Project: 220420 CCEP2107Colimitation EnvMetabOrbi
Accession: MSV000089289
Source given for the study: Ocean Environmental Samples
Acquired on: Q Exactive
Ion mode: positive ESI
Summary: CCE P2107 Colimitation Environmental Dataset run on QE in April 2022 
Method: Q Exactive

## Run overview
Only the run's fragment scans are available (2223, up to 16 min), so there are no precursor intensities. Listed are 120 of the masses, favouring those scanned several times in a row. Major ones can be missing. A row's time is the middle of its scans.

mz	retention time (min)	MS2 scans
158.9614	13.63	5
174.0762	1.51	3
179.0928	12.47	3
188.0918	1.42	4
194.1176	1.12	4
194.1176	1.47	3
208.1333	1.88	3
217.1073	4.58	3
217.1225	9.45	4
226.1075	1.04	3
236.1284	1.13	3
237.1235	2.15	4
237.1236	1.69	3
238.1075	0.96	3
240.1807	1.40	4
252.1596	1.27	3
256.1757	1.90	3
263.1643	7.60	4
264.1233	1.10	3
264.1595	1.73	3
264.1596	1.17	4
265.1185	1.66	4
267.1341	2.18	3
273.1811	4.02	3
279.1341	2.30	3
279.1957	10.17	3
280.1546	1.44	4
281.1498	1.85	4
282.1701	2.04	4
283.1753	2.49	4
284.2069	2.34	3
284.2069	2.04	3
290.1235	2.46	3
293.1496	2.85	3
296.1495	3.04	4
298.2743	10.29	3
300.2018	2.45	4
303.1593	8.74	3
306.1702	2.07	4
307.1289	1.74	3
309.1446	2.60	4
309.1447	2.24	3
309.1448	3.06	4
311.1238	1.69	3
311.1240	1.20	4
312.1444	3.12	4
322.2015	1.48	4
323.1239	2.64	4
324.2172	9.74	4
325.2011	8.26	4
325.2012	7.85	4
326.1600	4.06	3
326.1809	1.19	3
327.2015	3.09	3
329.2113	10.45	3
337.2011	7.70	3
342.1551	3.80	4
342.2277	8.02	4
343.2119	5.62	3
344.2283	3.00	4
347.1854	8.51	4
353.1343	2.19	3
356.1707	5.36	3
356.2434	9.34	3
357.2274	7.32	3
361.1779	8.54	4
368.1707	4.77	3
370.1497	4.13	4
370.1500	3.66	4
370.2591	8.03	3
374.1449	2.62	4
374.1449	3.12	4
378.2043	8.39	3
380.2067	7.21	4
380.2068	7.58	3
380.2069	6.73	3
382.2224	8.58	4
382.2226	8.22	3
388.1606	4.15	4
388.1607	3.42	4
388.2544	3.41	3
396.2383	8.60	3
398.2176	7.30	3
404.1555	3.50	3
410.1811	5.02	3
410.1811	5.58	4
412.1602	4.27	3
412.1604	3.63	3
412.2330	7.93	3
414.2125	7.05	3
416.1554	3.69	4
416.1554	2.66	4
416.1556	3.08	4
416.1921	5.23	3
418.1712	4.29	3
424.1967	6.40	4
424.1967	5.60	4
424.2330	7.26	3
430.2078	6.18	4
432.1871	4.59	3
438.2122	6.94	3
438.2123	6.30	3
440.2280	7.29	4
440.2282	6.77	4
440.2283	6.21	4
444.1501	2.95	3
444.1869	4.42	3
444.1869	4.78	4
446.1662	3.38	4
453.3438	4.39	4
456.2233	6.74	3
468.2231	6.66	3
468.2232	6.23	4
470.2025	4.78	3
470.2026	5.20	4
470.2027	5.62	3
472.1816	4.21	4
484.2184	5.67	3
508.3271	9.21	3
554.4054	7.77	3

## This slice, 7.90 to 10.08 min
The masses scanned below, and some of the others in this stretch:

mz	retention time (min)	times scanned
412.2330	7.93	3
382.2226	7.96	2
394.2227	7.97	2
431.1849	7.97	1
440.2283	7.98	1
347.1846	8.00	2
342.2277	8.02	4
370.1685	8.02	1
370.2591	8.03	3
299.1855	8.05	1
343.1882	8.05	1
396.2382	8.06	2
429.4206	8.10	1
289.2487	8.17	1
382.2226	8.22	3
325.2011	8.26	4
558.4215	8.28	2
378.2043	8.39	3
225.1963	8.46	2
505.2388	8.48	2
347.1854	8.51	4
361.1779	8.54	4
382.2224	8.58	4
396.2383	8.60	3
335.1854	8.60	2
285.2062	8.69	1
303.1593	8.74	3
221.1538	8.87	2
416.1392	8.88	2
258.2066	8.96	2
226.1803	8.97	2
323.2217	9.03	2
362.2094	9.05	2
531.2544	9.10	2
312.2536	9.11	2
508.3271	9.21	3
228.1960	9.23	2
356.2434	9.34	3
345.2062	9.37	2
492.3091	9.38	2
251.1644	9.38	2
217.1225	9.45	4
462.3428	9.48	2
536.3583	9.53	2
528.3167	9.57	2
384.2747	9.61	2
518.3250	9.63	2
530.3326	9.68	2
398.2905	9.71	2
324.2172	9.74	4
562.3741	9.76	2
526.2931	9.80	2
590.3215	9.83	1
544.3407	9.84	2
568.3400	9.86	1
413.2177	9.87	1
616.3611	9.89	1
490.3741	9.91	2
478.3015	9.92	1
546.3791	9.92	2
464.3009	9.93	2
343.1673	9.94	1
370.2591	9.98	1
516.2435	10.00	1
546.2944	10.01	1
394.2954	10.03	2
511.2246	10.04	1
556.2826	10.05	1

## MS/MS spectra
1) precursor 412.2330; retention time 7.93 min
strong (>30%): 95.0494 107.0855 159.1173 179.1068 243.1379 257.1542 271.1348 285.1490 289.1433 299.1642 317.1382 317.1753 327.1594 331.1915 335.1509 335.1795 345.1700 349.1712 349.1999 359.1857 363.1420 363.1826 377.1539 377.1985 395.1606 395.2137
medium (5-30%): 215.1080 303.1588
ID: C21H34NO7+; most likely C21H30O7 as [M+NH4]+. No structure assigned. (p = 0.95).
Peaks:
m/z 359.1857 C21H27O5+ (2 H2O + NH3 lost)
m/z 345.1700 C20H25O5+
m/z 331.1915 C20H27O4+
m/z 327.1594 C20H23O4+
m/z 317.1753 C19H25O4+
m/z 317.1382 C18H21O5+
m/z 303.1588 C18H23O4+
m/z 299.1642 C19H23O3+
m/z 285.1490 C18H21O3+
m/z 179.1068 C11H15O2+
m/z 159.1173 C12H15+
m/z 107.0855 C8H11+
m/z 95.0494 C6H7O+

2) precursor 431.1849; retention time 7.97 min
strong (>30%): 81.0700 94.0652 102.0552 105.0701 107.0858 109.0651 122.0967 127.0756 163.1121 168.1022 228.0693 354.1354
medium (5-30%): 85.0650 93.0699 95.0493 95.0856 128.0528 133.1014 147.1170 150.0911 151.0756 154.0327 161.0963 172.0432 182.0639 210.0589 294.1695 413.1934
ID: Ion formula probably C19H31N2O7S+. (p = 0.64).
Peaks:
m/z 294.1695 C16H24NO4+ (C3H7NO3S lost)
m/z 228.0693 C10H14NO3S+
m/z 210.0589 C10H12NO2S+
m/z 182.0639 C9H12NOS+
m/z 172.0432 C7H10NO2S+
m/z 168.1022 C9H14NO2+
m/z 163.1121 C11H15O+
m/z 161.0963 C11H13O+
m/z 154.0327 C7H8NOS+
m/z 151.0756 C9H11O2+
m/z 150.0911 C9H12NO+
m/z 147.1170 C11H15+
m/z 133.1014 C10H13+
m/z 128.0528 C6H10NS+
m/z 127.0756 C7H11O2+
m/z 122.0967 C8H12N+
m/z 109.0651 C7H9O+
m/z 107.0858 C8H11+
m/z 105.0701 C8H9+
m/z 102.0552 C4H8NO2+
m/z 95.0856 C7H11+
m/z 95.0493 C6H7O+
m/z 94.0652 C6H8N+
m/z 93.0699 C7H9+
m/z 85.0650 C5H9O+
m/z 81.0700 C6H9+

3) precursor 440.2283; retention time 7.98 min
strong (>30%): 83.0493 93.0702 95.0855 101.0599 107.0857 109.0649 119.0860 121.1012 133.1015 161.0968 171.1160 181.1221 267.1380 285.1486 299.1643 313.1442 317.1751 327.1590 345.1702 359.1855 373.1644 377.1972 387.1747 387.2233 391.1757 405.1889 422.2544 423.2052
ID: Composition C22H34NO8+; not identified further. (p = 1.00).
Peaks:
m/z 391.1757 C21H27O7+
m/z 377.1972 C21H29O6+ (CH5NO2 lost)
m/z 373.1644 C21H25O6+
m/z 359.1855 C21H27O5+
m/z 345.1702 C20H25O5+
m/z 327.1590 C20H23O4+
m/z 317.1751 C19H25O4+ (C3H9NO4 lost)
m/z 313.1442 C19H21O4+
m/z 299.1643 C19H23O3+
m/z 181.1221 C11H17O2+
m/z 161.0968 C11H13O+
m/z 133.1015 C10H13+
m/z 121.1012 C9H13+
m/z 119.0860 C9H11+
m/z 109.0649 C7H9O+
m/z 107.0857 C8H11+
m/z 101.0599 C5H9O2+
m/z 95.0855 C7H11+
m/z 93.0702 C7H9+
m/z 83.0493 C5H7O+

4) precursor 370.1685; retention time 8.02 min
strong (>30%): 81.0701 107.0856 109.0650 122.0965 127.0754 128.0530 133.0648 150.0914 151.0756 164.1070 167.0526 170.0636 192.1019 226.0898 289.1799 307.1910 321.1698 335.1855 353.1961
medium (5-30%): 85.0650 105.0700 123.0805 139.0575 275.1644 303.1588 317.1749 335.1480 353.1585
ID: C18H28NO5S+; most likely C18H27NO5S as [M+H]+. No structure assigned. (p = 0.74).
Peaks:
m/z 321.1698 C18H25O5+ (H3NS lost)
m/z 307.1910 C18H27O4+ (HNOS lost)
m/z 303.1588 C18H23O4+
m/z 289.1799 C18H25O3+ (H3NO2S lost)
m/z 275.1644 C17H23O3+ (CH5NO2S lost)
m/z 226.0898 C11H16NO2S+ (C7H12O3 lost)
m/z 192.1019 C11H14NO2+ (C7H14O3S lost)
m/z 170.0636 C8H12NOS+
m/z 167.0526 C9H11OS+
m/z 164.1070 C10H14NO+
m/z 151.0756 C9H11O2+
m/z 150.0914 C9H12NO+
m/z 139.0575 C8H11S+
m/z 133.0648 C9H9O+
m/z 128.0530 C6H10NS+
m/z 127.0754 C7H11O2+
m/z 123.0805 C8H11O+
m/z 122.0965 C8H12N+
m/z 109.0650 C7H9O+
m/z 107.0856 C8H11+
m/z 105.0700 C8H9+
m/z 85.0650 C5H9O+
m/z 81.0701 C6H9+

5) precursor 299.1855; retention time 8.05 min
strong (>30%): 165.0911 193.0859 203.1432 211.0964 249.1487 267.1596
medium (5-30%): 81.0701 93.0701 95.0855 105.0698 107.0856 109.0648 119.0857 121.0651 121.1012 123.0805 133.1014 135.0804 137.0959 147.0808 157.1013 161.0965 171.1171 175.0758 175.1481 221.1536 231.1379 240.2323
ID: C16H27O5+; most likely C16H26O5 as [M+H]+. No structure assigned. (p = 0.84).
Peaks:
m/z 267.1596 C15H23O4+ (CH4O lost)
m/z 249.1487 C15H21O3+
m/z 231.1379 C15H19O2+
m/z 221.1536 C14H21O2+ (C2H6O3 lost)
m/z 211.0964 C11H15O4+ (C5H12O lost)
m/z 203.1432 C14H19O+
m/z 175.1481 C13H19+ (C3H8O5 lost)
m/z 171.1171 C13H15+
m/z 165.0911 C10H13O2+ (C6H14O3 lost)
m/z 161.0965 C11H13O+
m/z 157.1013 C12H13+
m/z 147.0808 C10H11O+
m/z 137.0959 C9H13O+ (C7H14O4 lost)
m/z 135.0804 C9H11O+ (C7H16O4 lost)
m/z 133.1014 C10H13+ (C6H14O5 lost)
m/z 123.0805 C8H11O+ (C8H16O4 lost)
m/z 121.1012 C9H13+ (C7H14O5 lost)
m/z 121.0651 C8H9O+ (C8H18O4 lost)
m/z 119.0857 C9H11+ (C7H16O5 lost)
m/z 109.0648 C7H9O+ (C9H18O4 lost)
m/z 107.0856 C8H11+ (C8H16O5 lost)
m/z 105.0698 C8H9+ (C8H18O5 lost)
m/z 95.0855 C7H11+
m/z 93.0701 C7H9+
m/z 81.0701 C6H9+
Structure candidates for C16H26O5 [M+H]+, most likely first:
45% Artemether, COC1OC2OC3(C)CCC4C(C)CCC(C1C)C24OO3
11% COC1OC2OC3(C)OC24C(CC3O)C(C)CCC4C1C
44% other

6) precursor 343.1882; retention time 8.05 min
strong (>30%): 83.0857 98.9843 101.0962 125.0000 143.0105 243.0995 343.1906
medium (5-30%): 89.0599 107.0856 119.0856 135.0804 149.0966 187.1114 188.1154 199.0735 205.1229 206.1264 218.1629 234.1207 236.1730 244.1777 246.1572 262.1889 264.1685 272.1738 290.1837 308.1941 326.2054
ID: Tentatively bis(2-butoxyethyl) 2-hydroxyethyl phosphate, CCCCOCCOP(=O)(OCCO)OCCOCCCC (C14H31O7P, [M+H]+). (p = 0.57). Class: Organic phosphoric acids and derivatives.
Peaks:
m/z 343.1906 C14H32O7P+ (precursor)
m/z 243.0995 C8H20O6P+ (C6H12O lost)
m/z 205.1229 C13H17O2+
m/z 199.0735 C6H16O5P+ (C8H16O2 lost)
m/z 187.1114 C13H15O+
m/z 149.0966 C10H13O+
m/z 143.0105 C2H8O5P+
m/z 135.0804 C9H11O+
m/z 125.0000 C2H6O4P+
m/z 119.0856 C9H11+
m/z 107.0856 C8H11+
m/z 101.0962 C6H13O+
m/z 98.9843 H4O4P+
m/z 89.0599 C4H9O2+
m/z 83.0857 C6H11+
Structure candidates for C14H31O7P [M+H]+, most likely first:
57% bis(2-butoxyethyl) 2-hydroxyethyl phosphate, CCCCOCCOP(=O)(OCCO)OCCOCCCC
5% CCCCOCCOCCOP(=O)(O)OCCOCCCC (in silico)
38% other

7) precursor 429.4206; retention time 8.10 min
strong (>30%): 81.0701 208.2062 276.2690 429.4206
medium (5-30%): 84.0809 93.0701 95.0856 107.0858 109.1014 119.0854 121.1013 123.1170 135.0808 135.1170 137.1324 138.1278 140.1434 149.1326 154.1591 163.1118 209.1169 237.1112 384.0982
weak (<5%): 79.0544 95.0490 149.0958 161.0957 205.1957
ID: Tentatively CC(C)=CCNCCCCN(CC=C(C)C)CC1C(C)=CCC2C(C)(C)CCCC12C or a related isomer (C29H52N2, [M+H]+). (p = 0.50).
Peaks:
m/z 429.4206 C29H53N2+ (precursor)
m/z 276.2690 C19H34N+ (C10H19N lost)
m/z 208.2062 C14H26N+
m/z 205.1957 C15H25+
m/z 154.1591 C10H20N+
m/z 149.1326 C11H17+
m/z 140.1434 C9H18N+
m/z 138.1278 C9H16N+
m/z 137.1324 C10H17+
m/z 135.1170 C10H15+
m/z 123.1170 C9H15+
m/z 121.1013 C9H13+
m/z 119.0854 C9H11+
m/z 109.1014 C8H13+
m/z 107.0858 C8H11+
m/z 95.0856 C7H11+
m/z 93.0701 C7H9+
m/z 84.0809 C5H10N+
m/z 81.0701 C6H9+
m/z 79.0544 C6H7+
Structure candidates for C29H52N2 [M+H]+, most likely first:
19% CC(C)=CCNCCCCN(CC=C(C)C)CC1C(C)=CCC2C(C)(C)CCCC12C
10% CC(C)=CCCC(C)=CCCC(C)=CCNCCCCNCC=C(C)CCC=C(C)C (in silico)
71% other

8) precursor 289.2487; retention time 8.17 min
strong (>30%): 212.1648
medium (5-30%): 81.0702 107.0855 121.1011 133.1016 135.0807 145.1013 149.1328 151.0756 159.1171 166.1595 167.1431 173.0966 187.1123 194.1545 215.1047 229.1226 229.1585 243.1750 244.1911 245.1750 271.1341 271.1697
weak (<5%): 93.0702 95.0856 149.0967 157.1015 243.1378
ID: Ion formula probably C15H33N2O3+. (p = 0.64).
Peaks:
m/z 244.1911 C13H26NO3+ (C2H7N lost)
m/z 212.1648 C12H22NO2+
m/z 194.1545 C12H20NO+
m/z 157.1015 C12H13+
m/z 151.0756 C9H11O2+
m/z 149.1328 C11H17+
m/z 149.0967 C10H13O+
m/z 145.1013 C11H13+
m/z 135.0807 C9H11O+
m/z 133.1016 C10H13+
m/z 121.1011 C9H13+
m/z 107.0855 C8H11+
m/z 95.0856 C7H11+
m/z 93.0702 C7H9+
m/z 81.0702 C6H9+

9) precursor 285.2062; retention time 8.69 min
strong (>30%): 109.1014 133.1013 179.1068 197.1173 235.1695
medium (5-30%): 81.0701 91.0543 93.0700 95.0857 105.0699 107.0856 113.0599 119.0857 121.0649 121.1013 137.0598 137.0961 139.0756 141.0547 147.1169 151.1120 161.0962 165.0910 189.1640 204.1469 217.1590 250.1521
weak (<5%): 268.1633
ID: C16H29O4+; most likely C16H28O4 as [M+H]+. No structure assigned. (p = 0.83).
Peaks:
m/z 235.1695 C15H23O2+
m/z 217.1590 C15H21O+
m/z 197.1173 C11H17O3+ (C5H12O lost)
m/z 189.1640 C14H21+
m/z 151.1120 C10H15O+ (C6H14O3 lost)
m/z 147.1169 C11H15+
m/z 141.0547 C7H9O3+ (C9H20O lost)
m/z 139.0756 C8H11O2+ (C8H18O2 lost)
m/z 137.0961 C9H13O+ (C7H16O3 lost)
m/z 137.0598 C8H9O2+
m/z 133.1013 C10H13+
m/z 121.1013 C9H13+ (C7H16O4 lost)
m/z 121.0649 C8H9O+
m/z 119.0857 C9H11+
m/z 113.0599 C6H9O2+ (C10H20O2 lost)
m/z 109.1014 C8H13+ (C8H16O4 lost)
m/z 107.0856 C8H11+ (C8H18O4 lost)
m/z 105.0699 C8H9+
m/z 95.0857 C7H11+ (C9H18O4 lost)
m/z 93.0700 C7H9+ (C9H20O4 lost)
m/z 91.0543 C7H7+
m/z 81.0701 C6H9+

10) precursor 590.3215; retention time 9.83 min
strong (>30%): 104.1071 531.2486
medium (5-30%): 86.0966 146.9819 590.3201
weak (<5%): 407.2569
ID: A weak lead: LPC 22:6, C30H50NO7P, [M+Na]+. (p = 0.69).
Peaks:
m/z 590.3201 C30H50NNaO7P+ (precursor)
m/z 531.2486 C27H41NaO7P+ (C3H9N lost)
m/z 146.9819 C2H5NaO4P+
m/z 104.1071 C5H14NO+
m/z 86.0966 C5H12N+

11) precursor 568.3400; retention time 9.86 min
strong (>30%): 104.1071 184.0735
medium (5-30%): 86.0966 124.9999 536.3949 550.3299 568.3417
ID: Appears at about the same time as scan 10, and the two masses fit one molecule, C30H50NO7P, as [M+Na]+ there and [M+H]+ here. Lipid: LPC 22:6 (C30H50NO7P, [M+H]+).
Peaks:
m/z 568.3417 C30H51NO7P+ (precursor)
m/z 550.3299 C30H49NO6P+ (H2O lost)
m/z 184.0735 C5H15NO4P+
m/z 124.9999 C2H6O4P+
m/z 104.1071 C5H14NO+
m/z 86.0966 C5H12N+

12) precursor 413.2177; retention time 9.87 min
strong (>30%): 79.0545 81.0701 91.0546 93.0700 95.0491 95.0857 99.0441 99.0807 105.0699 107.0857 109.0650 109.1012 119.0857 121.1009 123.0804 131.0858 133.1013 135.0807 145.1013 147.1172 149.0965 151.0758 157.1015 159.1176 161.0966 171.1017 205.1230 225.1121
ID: Ion formula probably C21H33O8+. A better scan would help confirm this. (p = 0.85).
Peaks:
m/z 225.1121 C12H17O4+ (C9H16O4 lost)
m/z 205.1230 C13H17O2+
m/z 171.1017 C9H15O3+
m/z 161.0966 C11H13O+
m/z 159.1176 C12H15+
m/z 157.1015 C12H13+
m/z 151.0758 C9H11O2+
m/z 149.0965 C10H13O+
m/z 147.1172 C11H15+
m/z 145.1013 C11H13+
m/z 135.0807 C9H11O+
m/z 133.1013 C10H13+
m/z 131.0858 C10H11+
m/z 123.0804 C8H11O+
m/z 121.1009 C9H13+
m/z 119.0857 C9H11+
m/z 109.1012 C8H13+
m/z 109.0650 C7H9O+
m/z 107.0857 C8H11+
m/z 105.0699 C8H9+
m/z 99.0807 C6H11O+
m/z 99.0441 C5H7O2+
m/z 95.0857 C7H11+
m/z 95.0491 C6H7O+
m/z 93.0700 C7H9+
m/z 91.0546 C7H7+
m/z 81.0701 C6H9+
m/z 79.0545 C6H7+

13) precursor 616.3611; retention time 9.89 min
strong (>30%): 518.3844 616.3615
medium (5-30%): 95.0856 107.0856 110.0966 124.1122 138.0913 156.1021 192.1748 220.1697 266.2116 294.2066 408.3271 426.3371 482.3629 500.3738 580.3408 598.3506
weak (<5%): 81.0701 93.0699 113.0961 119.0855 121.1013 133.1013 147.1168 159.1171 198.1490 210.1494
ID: Mass differences fit H2O to 598.3506, 2 H2O to 580.3408, H3PO4 to 518.3844. Low-mass fragments fit 159.1171 C12H15+, 156.1021 C8H14NO2+, 147.1168 C11H15+, 138.0913 C8H12NO+, 133.1013 C10H13+, 124.1122 C8H14N+, 121.1013 C9H13+, 119.0855 C9H11+, 113.0961 C7H13O+, 110.0966 C7H12N+, 107.0856 C8H11+, 95.0856 C7H11+, 93.0699 C7H9+, 81.0701 C6H9+. Candidate ion formulas, none certain: C33H55KNO7+ 0.29.

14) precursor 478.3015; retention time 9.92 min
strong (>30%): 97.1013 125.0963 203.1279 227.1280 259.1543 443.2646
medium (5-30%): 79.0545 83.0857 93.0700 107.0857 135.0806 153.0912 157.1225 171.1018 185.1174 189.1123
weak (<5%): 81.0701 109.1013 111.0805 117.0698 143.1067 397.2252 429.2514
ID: Ion formula probably C23H44NO9+.
Peaks:
m/z 443.2646 C23H39O8+ (H2O + NH3 lost)
m/z 259.1543 C13H23O5+
m/z 227.1280 C12H19O4+
m/z 203.1279 C10H19O4+
m/z 189.1123 C9H17O4+
m/z 185.1174 C10H17O3+
m/z 171.1018 C9H15O3+
m/z 157.1225 C9H17O2+
m/z 153.0912 C9H13O2+
m/z 135.0806 C9H11O+
m/z 125.0963 C8H13O+
m/z 107.0857 C8H11+
m/z 97.1013 C7H13+
m/z 93.0700 C7H9+
m/z 83.0857 C6H11+
m/z 81.0701 C6H9+
m/z 79.0545 C6H7+

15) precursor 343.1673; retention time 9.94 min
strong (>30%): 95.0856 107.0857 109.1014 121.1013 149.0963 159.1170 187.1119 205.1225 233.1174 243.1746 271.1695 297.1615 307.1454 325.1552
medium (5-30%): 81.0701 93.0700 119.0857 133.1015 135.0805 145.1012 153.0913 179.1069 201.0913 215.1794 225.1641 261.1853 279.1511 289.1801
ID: Ion formula probably C18H28ClO4+. This ion alone may not settle the call. (p = 0.86).
Peaks:
m/z 307.1454 C18H24ClO2+ (2 H2O lost)
m/z 297.1615 C17H26ClO2+ (CH2O2 lost)
m/z 289.1801 C18H25O3+
m/z 279.1511 C17H24ClO+ (CH2O2 + H2O lost)
m/z 271.1695 C18H23O2+
m/z 261.1853 C17H25O2+ (CH3ClO2 lost)
m/z 243.1746 C17H23O+
m/z 225.1641 C17H21+
m/z 215.1794 C16H23+ (C2H5ClO4 lost)
m/z 205.1225 C13H17O2+ (C5H11ClO2 lost)
m/z 187.1119 C13H15O+
m/z 179.1069 C11H15O2+ (C7H13ClO2 lost)
m/z 159.1170 C12H15+ (C6H13ClO4 lost)
m/z 153.0913 C9H13O2+ (C9H15ClO2 lost)
m/z 149.0963 C10H13O+ (C8H15ClO3 lost)
m/z 145.1012 C11H13+ (C7H15ClO4 lost)
m/z 135.0805 C9H11O+
m/z 133.1015 C10H13+
m/z 121.1013 C9H13+
m/z 119.0857 C9H11+
m/z 109.1014 C8H13+
m/z 107.0857 C8H11+
m/z 95.0856 C7H11+
m/z 93.0700 C7H9+
m/z 81.0701 C6H9+

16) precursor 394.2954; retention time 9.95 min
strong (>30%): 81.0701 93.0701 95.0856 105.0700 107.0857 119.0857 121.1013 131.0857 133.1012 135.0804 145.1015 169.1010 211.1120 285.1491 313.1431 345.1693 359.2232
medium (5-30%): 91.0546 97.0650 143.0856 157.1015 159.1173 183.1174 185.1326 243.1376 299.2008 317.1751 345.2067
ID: C23H40NO4+; most likely C23H36O4 as [M+NH4]+. No structure assigned. (p = 0.95).
Peaks:
m/z 299.2008 C20H27O2+
m/z 211.1120 C15H15O+
m/z 185.1326 C14H17+
m/z 183.1174 C14H15+
m/z 169.1010 C13H13+
m/z 159.1173 C12H15+
m/z 157.1015 C12H13+
m/z 145.1015 C11H13+
m/z 143.0856 C11H11+
m/z 135.0804 C9H11O+
m/z 133.1012 C10H13+
m/z 131.0857 C10H11+
m/z 121.1013 C9H13+
m/z 119.0857 C9H11+
m/z 107.0857 C8H11+
m/z 105.0700 C8H9+
m/z 97.0650 C6H9O+
m/z 95.0856 C7H11+
m/z 93.0701 C7H9+
m/z 91.0546 C7H7+
m/z 81.0701 C6H9+

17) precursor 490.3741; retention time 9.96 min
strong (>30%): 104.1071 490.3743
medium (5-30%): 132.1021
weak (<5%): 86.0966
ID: Likely LDGCC 16:0, CCCCCCCCCCCCCCCC(=O)OCC(O)COC(OCC[N+](C)(C)C)C(=O)[O-] or a close isomer (C26H51NO7, [M+H]+). (p = 0.84).
Peaks:
m/z 490.3743 C26H52NO7+ (precursor)
m/z 132.1021 C6H14NO2+
m/z 104.1071 C5H14NO+

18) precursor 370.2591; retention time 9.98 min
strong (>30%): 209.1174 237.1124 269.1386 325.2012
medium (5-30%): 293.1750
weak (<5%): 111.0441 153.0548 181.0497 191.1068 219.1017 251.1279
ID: Ion formula probably C20H36NO5+. (p = 0.60).
Peaks:
m/z 325.2012 C18H29O5+ (C2H7N lost)
m/z 293.1750 C17H25O4+
m/z 269.1386 C14H21O5+ (C6H15N lost)
m/z 209.1174 C12H17O3+ (C8H19NO2 lost)

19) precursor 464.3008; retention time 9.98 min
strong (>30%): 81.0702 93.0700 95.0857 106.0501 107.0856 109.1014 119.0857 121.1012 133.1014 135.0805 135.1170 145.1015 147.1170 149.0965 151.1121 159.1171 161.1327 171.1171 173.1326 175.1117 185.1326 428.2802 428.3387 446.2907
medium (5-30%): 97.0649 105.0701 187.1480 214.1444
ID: Mass differences fit H2O to 446.2907, 2 H2O to 428.2802. Low-mass fragments fit 173.1326 C13H17+, 171.1171 C13H15+, 161.1327 C12H17+, 159.1171 C12H15+, 151.1121 C10H15O+, 149.0965 C10H13O+, 147.1170 C11H15+, 145.1015 C11H13+, 135.1170 C10H15+, 135.0805 C9H11O+, 133.1014 C10H13+, 121.1012 C9H13+, 119.0857 C9H11+, 109.1014 C8H13+, 107.0856 C8H11+, 106.0501 C3H8NO3+, 105.0701 C8H9+, 97.0649 C6H9O+, 95.0857 C7H11+, 93.0700 C7H9+, 81.0702 C6H9+.

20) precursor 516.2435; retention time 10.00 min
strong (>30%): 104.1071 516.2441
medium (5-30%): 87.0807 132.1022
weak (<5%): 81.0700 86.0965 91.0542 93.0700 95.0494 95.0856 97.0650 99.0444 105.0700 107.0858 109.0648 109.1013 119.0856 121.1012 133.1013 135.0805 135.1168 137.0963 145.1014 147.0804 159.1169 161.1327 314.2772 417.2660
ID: Candidate ion formulas, none certain: C24H38NO11+ 0.53. If C24H38NO11+: fragment formulas: 161.1327 C12H17+, 147.0804 C10H11O+, 145.1014 C11H13+, 137.0963 C9H13O+, 135.1168 C10H15+, 135.0805 C9H11O+, 133.1013 C10H13+, 121.1012 C9H13+, 119.0856 C9H11+, 109.1013 C8H13+, 109.0648 C7H9O+, 107.0858 C8H11+, 105.0700 C8H9+, 99.0444 C5H7O2+, 97.0650 C6H9O+, 95.0856 C7H11+, 95.0494 C6H7O+, 93.0700 C7H9+, 87.0807 C5H11O+, 81.0700 C6H9+.

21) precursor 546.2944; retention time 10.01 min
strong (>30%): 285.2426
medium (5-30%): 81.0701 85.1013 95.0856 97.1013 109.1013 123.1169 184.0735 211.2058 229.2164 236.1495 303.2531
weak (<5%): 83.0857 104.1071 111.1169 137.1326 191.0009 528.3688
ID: A weak lead: SQMG 14:0, C23H44O11S, [M+NH4]+. (p = 0.67).
Peaks:
m/z 303.2531 C17H35O4+
m/z 285.2426 C17H33O3+
m/z 236.1495 C10H22NO5+
m/z 229.2164 C14H29O2+
m/z 211.2058 C14H27O+
m/z 123.1169 C9H15+
m/z 111.1169 C8H15+
m/z 109.1013 C8H13+
m/z 97.1013 C7H13+
m/z 95.0856 C7H11+
m/z 85.1013 C6H13+
m/z 81.0701 C6H9+

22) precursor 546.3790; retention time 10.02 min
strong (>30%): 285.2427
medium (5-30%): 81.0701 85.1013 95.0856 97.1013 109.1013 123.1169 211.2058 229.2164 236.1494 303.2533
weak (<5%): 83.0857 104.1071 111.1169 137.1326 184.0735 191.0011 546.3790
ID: Ion formula probably C32H52NO6+. A better scan would help confirm this. (p = 0.85).
Peaks:
m/z 546.3790 C32H52NO6+ (precursor)
m/z 303.2533 C17H35O4+
m/z 285.2427 C17H33O3+
m/z 236.1494 C10H22NO5+
m/z 229.2164 C14H29O2+
m/z 211.2058 C14H27O+
m/z 123.1169 C9H15+
m/z 111.1169 C8H15+
m/z 109.1013 C8H13+
m/z 104.1071 C5H14NO+
m/z 97.1013 C7H13+
m/z 95.0856 C7H11+
m/z 85.1013 C6H13+
m/z 81.0701 C6H9+

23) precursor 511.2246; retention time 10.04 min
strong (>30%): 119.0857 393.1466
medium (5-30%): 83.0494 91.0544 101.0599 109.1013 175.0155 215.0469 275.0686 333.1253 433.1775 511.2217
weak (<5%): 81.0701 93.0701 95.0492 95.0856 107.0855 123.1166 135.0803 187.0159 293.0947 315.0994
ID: Ion formula probably C29H36O6P+. (p = 0.78).
Peaks:
m/z 511.2217 C29H36O6P+ (precursor)
m/z 433.1775 C23H30O6P+ (C6H6 lost)
m/z 393.1466 C20H26O6P+ (C9H10 lost)
m/z 333.1253 C18H22O4P+ (C11H14O2 lost)
m/z 275.0686 C11H16O6P+
m/z 215.0469 C9H12O4P+
m/z 175.0155 C6H8O4P+
m/z 119.0857 C9H11+
m/z 109.1013 C8H13+
m/z 101.0599 C5H9O2+
m/z 91.0544 C7H7+
m/z 83.0494 C5H7O+
Structure candidates for C29H35O6P [M+H]+, most likely first:
10% CC(C)(c1ccccc1)c1ccc(OP2(=O)OCC(CO)(CO)CO2)c(C(C)(C)c2ccccc2)c1 (in silico)
90% other

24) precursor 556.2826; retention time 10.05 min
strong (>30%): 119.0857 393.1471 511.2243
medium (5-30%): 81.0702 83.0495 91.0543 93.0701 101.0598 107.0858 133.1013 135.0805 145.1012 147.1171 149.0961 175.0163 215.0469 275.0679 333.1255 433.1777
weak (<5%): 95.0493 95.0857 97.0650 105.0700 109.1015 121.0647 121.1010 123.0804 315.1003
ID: Mass differences fit C2H7N to 511.2243. Low-mass fragments fit 149.0961 C10H13O+, 147.1171 C11H15+, 145.1012 C11H13+, 135.0805 C9H11O+, 133.1013 C10H13+, 119.0857 C9H11+, 107.0858 C8H11+, 101.0598 C5H9O2+, 93.0701 C7H9+, 91.0543 C7H7+, 83.0495 C5H7O+, 81.0702 C6H9+. Candidate ion formulas, none certain: C31H43NO6P+ 0.41.

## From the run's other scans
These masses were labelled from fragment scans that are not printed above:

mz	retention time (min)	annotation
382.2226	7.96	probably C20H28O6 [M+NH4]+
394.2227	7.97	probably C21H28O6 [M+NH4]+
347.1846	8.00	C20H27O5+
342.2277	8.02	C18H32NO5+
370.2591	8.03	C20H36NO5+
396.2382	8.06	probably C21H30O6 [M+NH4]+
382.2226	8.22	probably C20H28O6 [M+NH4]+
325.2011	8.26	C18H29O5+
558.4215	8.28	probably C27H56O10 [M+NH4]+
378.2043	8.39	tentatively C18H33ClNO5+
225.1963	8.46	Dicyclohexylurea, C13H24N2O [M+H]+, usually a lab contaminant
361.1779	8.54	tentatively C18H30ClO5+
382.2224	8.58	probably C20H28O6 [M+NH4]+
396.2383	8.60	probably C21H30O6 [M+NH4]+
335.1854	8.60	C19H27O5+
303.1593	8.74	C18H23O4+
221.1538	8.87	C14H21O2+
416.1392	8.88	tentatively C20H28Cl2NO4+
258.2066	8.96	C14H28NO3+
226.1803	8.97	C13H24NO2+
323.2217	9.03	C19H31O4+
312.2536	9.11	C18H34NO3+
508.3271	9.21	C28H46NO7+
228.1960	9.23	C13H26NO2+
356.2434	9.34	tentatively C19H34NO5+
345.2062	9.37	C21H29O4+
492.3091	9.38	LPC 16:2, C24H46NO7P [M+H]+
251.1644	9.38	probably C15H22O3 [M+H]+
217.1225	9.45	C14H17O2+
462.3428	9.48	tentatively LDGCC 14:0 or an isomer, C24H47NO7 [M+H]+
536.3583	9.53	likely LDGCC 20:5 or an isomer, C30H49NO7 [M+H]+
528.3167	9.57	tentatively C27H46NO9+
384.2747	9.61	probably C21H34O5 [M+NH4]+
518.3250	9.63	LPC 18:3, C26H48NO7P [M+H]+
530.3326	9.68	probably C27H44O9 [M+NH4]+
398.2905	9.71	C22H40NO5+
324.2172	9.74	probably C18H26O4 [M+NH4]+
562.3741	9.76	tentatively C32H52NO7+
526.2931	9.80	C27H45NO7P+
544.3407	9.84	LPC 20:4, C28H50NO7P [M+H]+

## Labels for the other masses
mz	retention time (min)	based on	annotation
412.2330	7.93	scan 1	probably C21H30O7 [M+NH4]+
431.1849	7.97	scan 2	tentatively C19H31N2O7S+
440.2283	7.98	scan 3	C22H34NO8+
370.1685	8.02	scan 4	probably C18H27NO5S [M+H]+
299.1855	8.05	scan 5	probably C16H26O5 [M+H]+
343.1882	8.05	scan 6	tentatively bis(2-butoxyethyl) 2-hydroxyethyl phosphate, C14H31O7P [M+H]+, usually a lab contaminant
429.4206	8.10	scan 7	tentatively CC(C)=CCNCCCCN(CC=C(C)C)CC1C(C)=CCC2C(C)(C)CCCC12C or an isomer, C29H52N2 [M+H]+
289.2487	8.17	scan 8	tentatively C15H33N2O3+
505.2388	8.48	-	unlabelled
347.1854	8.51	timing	probably [M+H-H2O]+ of the molecule that gives 382.2224 (C20H28O6)
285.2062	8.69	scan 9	probably C16H28O4 [M+H]+
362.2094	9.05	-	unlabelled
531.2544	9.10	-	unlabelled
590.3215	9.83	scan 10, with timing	probably [M+Na]+ of the molecule that gives 568.3400 (LPC 22:6)
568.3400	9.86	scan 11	LPC 22:6, C30H50NO7P [M+H]+
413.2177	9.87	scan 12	tentatively C21H33O8+
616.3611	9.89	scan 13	unlabelled
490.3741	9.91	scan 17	likely LDGCC 16:0 or an isomer, C26H51NO7 [M+H]+
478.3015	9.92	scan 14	tentatively C23H44NO9+
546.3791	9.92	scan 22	tentatively C32H52NO6+
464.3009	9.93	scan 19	unlabelled
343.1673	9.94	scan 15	tentatively C18H28ClO4+
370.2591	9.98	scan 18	tentatively C20H36NO5+
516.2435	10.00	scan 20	unlabelled
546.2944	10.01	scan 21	tentatively SQMG 14:0, C23H44O11S [M+NH4]+
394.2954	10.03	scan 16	probably C23H36O4 [M+NH4]+
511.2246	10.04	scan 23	tentatively C29H36O6P+
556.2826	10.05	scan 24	unlabelled

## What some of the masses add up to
- At 8.58 min, 2 masses probably come from one molecule, C20H28O6: 382.2224 [M+NH4]+ and 347.1854 [M+H-H2O]+.
- At 9.86 min, 2 masses probably come from one molecule, LPC 22:6 (C30H50NO7P): 568.3400 [M+H]+ and 590.3215 [M+Na]+.